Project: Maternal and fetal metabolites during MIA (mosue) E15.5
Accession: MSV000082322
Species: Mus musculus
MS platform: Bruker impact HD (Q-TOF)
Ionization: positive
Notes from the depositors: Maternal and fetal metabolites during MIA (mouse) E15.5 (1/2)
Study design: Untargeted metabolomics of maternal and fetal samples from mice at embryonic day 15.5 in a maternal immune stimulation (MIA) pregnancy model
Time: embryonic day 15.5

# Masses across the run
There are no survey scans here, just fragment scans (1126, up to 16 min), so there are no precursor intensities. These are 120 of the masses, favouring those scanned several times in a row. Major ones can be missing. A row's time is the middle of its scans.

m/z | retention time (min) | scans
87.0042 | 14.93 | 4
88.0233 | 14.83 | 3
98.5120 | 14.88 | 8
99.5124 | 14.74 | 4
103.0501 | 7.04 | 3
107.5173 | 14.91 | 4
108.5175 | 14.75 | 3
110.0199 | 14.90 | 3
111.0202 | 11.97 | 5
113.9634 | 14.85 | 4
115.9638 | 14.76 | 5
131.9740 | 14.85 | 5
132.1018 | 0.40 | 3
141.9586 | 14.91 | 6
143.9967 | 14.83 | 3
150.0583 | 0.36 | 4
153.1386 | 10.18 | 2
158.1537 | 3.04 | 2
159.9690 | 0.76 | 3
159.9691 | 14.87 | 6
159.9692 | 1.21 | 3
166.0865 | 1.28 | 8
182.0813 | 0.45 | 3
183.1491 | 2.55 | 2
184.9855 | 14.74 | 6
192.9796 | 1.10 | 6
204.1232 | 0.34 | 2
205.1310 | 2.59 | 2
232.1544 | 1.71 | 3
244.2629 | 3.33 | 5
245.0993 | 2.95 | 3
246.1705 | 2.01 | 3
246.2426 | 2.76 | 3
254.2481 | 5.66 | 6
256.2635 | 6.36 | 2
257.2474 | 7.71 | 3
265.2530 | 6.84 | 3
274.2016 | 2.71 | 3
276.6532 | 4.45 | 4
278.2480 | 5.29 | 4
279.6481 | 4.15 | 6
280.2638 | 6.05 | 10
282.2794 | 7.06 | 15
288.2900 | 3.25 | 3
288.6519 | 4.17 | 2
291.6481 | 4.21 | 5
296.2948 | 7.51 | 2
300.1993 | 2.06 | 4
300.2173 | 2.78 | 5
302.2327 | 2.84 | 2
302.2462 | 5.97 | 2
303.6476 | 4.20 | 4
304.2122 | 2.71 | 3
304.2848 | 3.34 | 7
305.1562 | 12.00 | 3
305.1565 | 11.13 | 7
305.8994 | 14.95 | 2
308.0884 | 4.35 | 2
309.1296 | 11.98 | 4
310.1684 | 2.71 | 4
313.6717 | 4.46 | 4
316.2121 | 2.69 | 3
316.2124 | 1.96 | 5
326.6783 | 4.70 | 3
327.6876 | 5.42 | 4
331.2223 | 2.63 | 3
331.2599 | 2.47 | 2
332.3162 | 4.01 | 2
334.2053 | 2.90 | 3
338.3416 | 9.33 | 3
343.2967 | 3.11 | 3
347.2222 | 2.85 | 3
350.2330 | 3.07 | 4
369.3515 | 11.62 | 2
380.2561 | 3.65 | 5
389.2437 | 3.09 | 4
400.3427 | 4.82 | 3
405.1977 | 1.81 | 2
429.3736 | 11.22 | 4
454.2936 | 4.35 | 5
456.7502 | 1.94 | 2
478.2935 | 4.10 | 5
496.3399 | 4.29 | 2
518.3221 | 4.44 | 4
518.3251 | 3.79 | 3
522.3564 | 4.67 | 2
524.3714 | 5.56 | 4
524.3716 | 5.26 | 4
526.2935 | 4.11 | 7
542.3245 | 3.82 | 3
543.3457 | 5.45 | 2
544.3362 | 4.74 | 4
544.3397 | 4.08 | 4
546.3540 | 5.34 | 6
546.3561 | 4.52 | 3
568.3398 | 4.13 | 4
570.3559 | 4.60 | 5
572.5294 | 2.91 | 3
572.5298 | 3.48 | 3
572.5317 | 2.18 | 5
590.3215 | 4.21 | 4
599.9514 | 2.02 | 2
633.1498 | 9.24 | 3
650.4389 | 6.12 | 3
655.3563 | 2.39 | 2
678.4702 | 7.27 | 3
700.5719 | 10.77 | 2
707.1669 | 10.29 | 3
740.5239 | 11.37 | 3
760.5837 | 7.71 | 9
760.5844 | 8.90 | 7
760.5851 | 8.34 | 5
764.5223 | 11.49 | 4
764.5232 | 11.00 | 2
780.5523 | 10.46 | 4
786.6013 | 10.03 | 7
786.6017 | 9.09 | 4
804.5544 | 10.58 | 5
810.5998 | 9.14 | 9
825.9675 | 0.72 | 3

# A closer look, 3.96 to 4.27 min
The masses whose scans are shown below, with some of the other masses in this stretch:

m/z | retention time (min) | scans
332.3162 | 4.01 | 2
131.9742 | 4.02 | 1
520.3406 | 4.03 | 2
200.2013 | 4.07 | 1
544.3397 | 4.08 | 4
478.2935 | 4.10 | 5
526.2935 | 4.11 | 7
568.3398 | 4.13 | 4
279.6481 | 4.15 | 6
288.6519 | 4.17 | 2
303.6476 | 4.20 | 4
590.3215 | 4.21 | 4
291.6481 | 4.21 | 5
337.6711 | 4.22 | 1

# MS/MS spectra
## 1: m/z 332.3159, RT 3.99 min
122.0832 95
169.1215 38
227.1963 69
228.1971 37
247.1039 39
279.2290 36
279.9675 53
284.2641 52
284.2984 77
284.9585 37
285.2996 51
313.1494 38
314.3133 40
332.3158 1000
Ion formula probably C19H42NO3+. This scan alone may not settle the call.

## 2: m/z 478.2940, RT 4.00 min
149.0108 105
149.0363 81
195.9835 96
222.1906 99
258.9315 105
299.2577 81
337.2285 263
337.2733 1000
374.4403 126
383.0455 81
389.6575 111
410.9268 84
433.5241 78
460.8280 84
Lipid: LPE 18:2 (C23H44NO7P, [M+H]+). The chain is known only by its carbons and double bonds.
Peak assignments:
149.0363 C5H10O3P+
299.2577 C18H35O3+
337.2733 C21H37O3+

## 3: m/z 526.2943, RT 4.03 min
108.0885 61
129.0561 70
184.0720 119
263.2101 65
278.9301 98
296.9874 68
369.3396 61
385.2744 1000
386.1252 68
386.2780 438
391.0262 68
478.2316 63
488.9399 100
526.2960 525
Level 4: C27H45NO7P+.
Peak assignments:
184.0720 C5H15NO4P+
385.2744 C25H37O3+
478.2316 C25H37NO6P+
526.2960 C27H45NO7P+ (precursor)

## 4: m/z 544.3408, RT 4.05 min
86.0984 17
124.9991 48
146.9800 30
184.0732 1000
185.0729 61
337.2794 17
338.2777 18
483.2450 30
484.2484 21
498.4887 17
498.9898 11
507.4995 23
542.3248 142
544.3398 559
Ion C28H51NO7P+, likely [M+H]+ of C28H50NO7P; structure open. Class: Glycerophospholipids.
Peak assignments:
124.9991 C2H6O4P+
184.0732 C5H15NO4P+
544.3398 C28H51NO7P+ (precursor)

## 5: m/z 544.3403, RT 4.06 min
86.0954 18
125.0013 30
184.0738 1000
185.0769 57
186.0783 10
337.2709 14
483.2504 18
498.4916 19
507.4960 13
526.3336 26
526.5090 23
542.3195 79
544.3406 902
Ion C28H51NO7P+, likely [M+H]+ of C28H50NO7P; structure open. Class: Glycerophospholipids.

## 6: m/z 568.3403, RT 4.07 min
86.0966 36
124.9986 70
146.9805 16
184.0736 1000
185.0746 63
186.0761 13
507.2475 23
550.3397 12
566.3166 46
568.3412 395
Ion formula C30H51NO7P+; adduct and structure open. Class: Glycerophospholipids.
Peak assignments:
124.9986 C2H6O4P+
184.0736 C5H15NO4P+
568.3412 C30H51NO7P+ (precursor)

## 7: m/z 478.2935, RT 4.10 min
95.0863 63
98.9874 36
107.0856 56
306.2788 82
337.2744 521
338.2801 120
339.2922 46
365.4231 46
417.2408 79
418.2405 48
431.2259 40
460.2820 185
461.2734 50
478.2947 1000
Level 3: LPE 18:2 | C23H44NO7P | [M+H]+.
Peak assignments:
107.0856 C8H11+
306.2788 C20H36NO+
337.2744 C21H37O3+
417.2408 C21H38O6P+ loss of C2H7NO
460.2820 C23H43NO6P+ loss of H2O
478.2947 C23H45NO7P+ (precursor)

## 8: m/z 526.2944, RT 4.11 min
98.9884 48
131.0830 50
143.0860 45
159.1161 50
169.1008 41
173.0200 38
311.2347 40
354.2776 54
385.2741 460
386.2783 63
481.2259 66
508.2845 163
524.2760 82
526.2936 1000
LPE 22:6, C27H44NO7P, [M+H]+; lysophosphatidylethanolamine by its class-specific fragments.
Peak assignments:
143.0860 C11H11+
159.1161 C12H15+
169.1008 C13H13+
173.0200 C3H10O6P+
385.2741 C25H37O3+
526.2936 C27H45NO7P+ (precursor)

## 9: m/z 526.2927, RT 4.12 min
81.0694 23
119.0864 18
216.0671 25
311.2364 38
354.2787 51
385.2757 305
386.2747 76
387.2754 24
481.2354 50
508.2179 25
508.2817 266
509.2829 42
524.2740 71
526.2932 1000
Ion formula probably C27H45NO7P+.

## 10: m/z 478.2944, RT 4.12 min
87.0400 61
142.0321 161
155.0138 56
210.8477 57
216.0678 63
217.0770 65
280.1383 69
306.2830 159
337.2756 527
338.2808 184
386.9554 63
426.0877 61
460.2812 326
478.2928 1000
LPE 18:2, C23H44NO7P, [M+H]+; lysophosphatidylethanolamine by its class-specific fragments.
Peak assignments:
460.2812 C23H43NO6P+ loss of H2O
478.2928 C23H45NO7P+ (precursor)

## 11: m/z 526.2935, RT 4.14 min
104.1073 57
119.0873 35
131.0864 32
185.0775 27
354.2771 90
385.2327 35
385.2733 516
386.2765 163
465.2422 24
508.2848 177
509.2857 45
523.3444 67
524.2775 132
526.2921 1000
Fragments are those of a lysophosphatidylethanolamine. Mass fits LPE 22:6, C27H44NO7P, as [M+H]+.
Peak assignments:
385.2327 C17H38O7P+
385.2733 C25H37O3+
526.2921 C27H45NO7P+ (precursor)

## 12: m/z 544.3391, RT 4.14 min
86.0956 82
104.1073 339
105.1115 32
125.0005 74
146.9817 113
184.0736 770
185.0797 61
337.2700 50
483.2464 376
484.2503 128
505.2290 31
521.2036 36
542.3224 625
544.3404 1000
Likely the lipid LPC 20:4 (C28H50NO7P, [M+H]+).

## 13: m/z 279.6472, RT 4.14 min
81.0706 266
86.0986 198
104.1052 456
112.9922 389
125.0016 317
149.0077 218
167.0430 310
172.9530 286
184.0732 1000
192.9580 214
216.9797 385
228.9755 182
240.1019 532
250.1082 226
No formula scored well. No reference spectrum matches.

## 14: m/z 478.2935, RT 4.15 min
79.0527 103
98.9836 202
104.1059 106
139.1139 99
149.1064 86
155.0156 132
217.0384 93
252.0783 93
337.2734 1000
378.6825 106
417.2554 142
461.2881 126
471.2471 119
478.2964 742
LPE 18:2, C23H44NO7P, [M+H]+; lysophosphatidylethanolamine by its class-specific fragments.
Peak assignments:
98.9836 H4O4P+
337.2734 C21H37O3+
478.2964 C23H45NO7P+ (precursor)

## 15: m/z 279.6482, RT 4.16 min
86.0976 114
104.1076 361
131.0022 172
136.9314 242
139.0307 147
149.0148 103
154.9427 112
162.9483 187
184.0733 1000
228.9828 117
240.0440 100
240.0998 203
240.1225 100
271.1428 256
No formula scored well. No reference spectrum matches.

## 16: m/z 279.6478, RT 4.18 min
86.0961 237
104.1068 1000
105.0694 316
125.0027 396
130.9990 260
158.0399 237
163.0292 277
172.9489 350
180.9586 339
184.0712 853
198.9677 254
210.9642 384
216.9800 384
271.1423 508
No formula scored well. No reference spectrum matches.

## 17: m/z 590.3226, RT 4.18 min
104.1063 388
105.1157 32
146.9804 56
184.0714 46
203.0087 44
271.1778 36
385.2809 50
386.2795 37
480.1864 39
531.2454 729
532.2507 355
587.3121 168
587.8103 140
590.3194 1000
A weak lead: LPC 22:6, C30H50NO7P, [M+Na]+.
Peak assignments:
104.1063 C5H14NO+
146.9804 C2H5NaO4P+
531.2454 C27H41NaO7P+ loss of C3H9N
590.3194 C30H50NNaO7P+ (precursor)

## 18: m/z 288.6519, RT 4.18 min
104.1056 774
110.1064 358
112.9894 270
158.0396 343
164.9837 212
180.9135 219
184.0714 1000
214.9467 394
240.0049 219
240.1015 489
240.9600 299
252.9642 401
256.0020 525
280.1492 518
No formula scored well. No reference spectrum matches.

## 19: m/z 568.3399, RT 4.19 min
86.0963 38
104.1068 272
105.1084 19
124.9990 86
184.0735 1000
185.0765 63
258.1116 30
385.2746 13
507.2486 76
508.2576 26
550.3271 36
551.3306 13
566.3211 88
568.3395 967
Comes out with scan 17, and together they fit one molecule, C30H50NO7P, as [M+Na]+ there and [M+H]+ here. Lipid: LPC 22:6 (C30H50NO7P, [M+H]+).
Peak assignments:
104.1068 C5H14NO+
124.9990 C2H6O4P+
184.0735 C5H15NO4P+
568.3395 C30H51NO7P+ (precursor)

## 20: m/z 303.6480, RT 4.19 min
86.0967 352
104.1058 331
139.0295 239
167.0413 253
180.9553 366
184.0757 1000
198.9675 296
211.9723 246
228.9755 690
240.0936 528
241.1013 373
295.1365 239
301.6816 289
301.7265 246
By mass alone: 86.0967 C5H12N+. No formula scored well. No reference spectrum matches.

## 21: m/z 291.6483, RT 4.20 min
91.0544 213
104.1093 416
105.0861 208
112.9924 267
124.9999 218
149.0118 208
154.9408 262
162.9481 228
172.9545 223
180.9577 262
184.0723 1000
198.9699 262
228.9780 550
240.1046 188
By mass alone: 91.0544 C7H7+. Possible markers: 91.0544 (benzyl or tropylium). No formula scored well. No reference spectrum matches.

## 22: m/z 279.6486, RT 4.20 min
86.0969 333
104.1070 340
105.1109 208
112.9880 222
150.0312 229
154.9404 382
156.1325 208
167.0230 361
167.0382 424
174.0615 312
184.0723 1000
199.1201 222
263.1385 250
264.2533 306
No formula scored well. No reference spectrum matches.

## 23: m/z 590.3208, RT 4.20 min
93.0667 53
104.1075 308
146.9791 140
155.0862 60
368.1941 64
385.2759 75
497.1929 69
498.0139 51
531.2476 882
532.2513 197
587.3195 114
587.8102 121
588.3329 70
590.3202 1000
Appears at about the same time as scan 19, and together they fit one molecule, C30H50NO7P, as [M+H]+ there and [M+Na]+ here. Likely the lipid LPC 22:6 (C30H50NO7P, [M+Na]+).
Peak assignments:
104.1075 C5H14NO+
368.1941 C17H32NNaO4P+
531.2476 C27H41NaO7P+ loss of C3H9N
590.3202 C30H50NNaO7P+ (precursor)

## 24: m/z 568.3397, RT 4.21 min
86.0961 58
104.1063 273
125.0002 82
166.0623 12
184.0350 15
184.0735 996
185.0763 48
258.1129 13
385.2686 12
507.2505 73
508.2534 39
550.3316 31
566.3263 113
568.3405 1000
Elutes with scan 17, and the two masses fit one molecule, C30H50NO7P, as [M+Na]+ there and [M+H]+ here. Fragments are those of a lysophosphatidylcholine. Mass fits LPC 22:6, C30H50NO7P, as [M+H]+.
Peak assignments:
86.0961 C5H12N+
104.1063 C5H14NO+
125.0002 C2H6O4P+
184.0735 C5H15NO4P+
568.3405 C30H51NO7P+ (precursor)

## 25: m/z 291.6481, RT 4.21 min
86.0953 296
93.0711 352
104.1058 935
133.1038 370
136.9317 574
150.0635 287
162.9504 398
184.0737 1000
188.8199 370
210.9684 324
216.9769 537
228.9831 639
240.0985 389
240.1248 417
By mass alone: 86.0953 C5H12N+. No formula scored well. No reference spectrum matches.

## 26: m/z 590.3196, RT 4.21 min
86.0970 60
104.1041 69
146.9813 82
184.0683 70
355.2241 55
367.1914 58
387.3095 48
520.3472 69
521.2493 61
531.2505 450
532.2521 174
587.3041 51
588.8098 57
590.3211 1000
Appears at about the same time as scan 19, and the two masses fit one molecule, C30H50NO7P, as [M+H]+ there and [M+Na]+ here. The ion is then C30H50NNaO7P+.

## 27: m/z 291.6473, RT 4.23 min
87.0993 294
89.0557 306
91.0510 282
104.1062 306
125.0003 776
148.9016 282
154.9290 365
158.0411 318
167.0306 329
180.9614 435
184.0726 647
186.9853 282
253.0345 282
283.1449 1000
No formula scored well. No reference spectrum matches.

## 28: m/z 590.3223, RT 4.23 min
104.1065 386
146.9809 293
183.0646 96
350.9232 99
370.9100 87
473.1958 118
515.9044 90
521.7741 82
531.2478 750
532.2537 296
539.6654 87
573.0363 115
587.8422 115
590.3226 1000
Comes out with scan 19, and the two masses fit one molecule, C30H50NO7P, as [M+H]+ there and [M+Na]+ here. A weak lead: LPC 22:6, C30H50NO7P, [M+Na]+.
Peak assignments:
104.1065 C5H14NO+
146.9809 C2H5NaO4P+
183.0646 C9H11O4+
531.2478 C27H41NaO7P+ loss of C3H9N
590.3226 C30H50NNaO7P+ (precursor)

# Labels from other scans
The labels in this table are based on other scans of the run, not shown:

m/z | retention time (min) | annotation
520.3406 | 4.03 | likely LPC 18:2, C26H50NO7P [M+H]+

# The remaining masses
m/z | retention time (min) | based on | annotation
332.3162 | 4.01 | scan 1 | tentatively C19H42NO3+
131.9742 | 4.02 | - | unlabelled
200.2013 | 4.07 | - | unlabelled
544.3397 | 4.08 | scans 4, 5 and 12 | likely LPC 20:4, C28H50NO7P [M+H]+
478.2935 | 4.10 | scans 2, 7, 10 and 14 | LPE 18:2, C23H44NO7P [M+H]+
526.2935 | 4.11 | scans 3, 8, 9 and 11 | LPE 22:6, C27H44NO7P [M+H]+
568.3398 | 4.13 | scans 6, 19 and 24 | LPC 22:6, C30H50NO7P [M+H]+
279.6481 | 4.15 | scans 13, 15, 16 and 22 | unlabelled
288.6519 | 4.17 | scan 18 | unlabelled
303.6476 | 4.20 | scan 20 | unlabelled
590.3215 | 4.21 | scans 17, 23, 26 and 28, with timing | probably [M+Na]+ of the molecule that gives 568.3398 (LPC 22:6)
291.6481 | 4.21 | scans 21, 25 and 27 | unlabelled
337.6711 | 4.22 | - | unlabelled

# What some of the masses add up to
- At 4.13 min, 2 masses probably come from one molecule, LPC 22:6 (C30H50NO7P): 568.3398 [M+H]+ and 590.3215 [M+Na]+.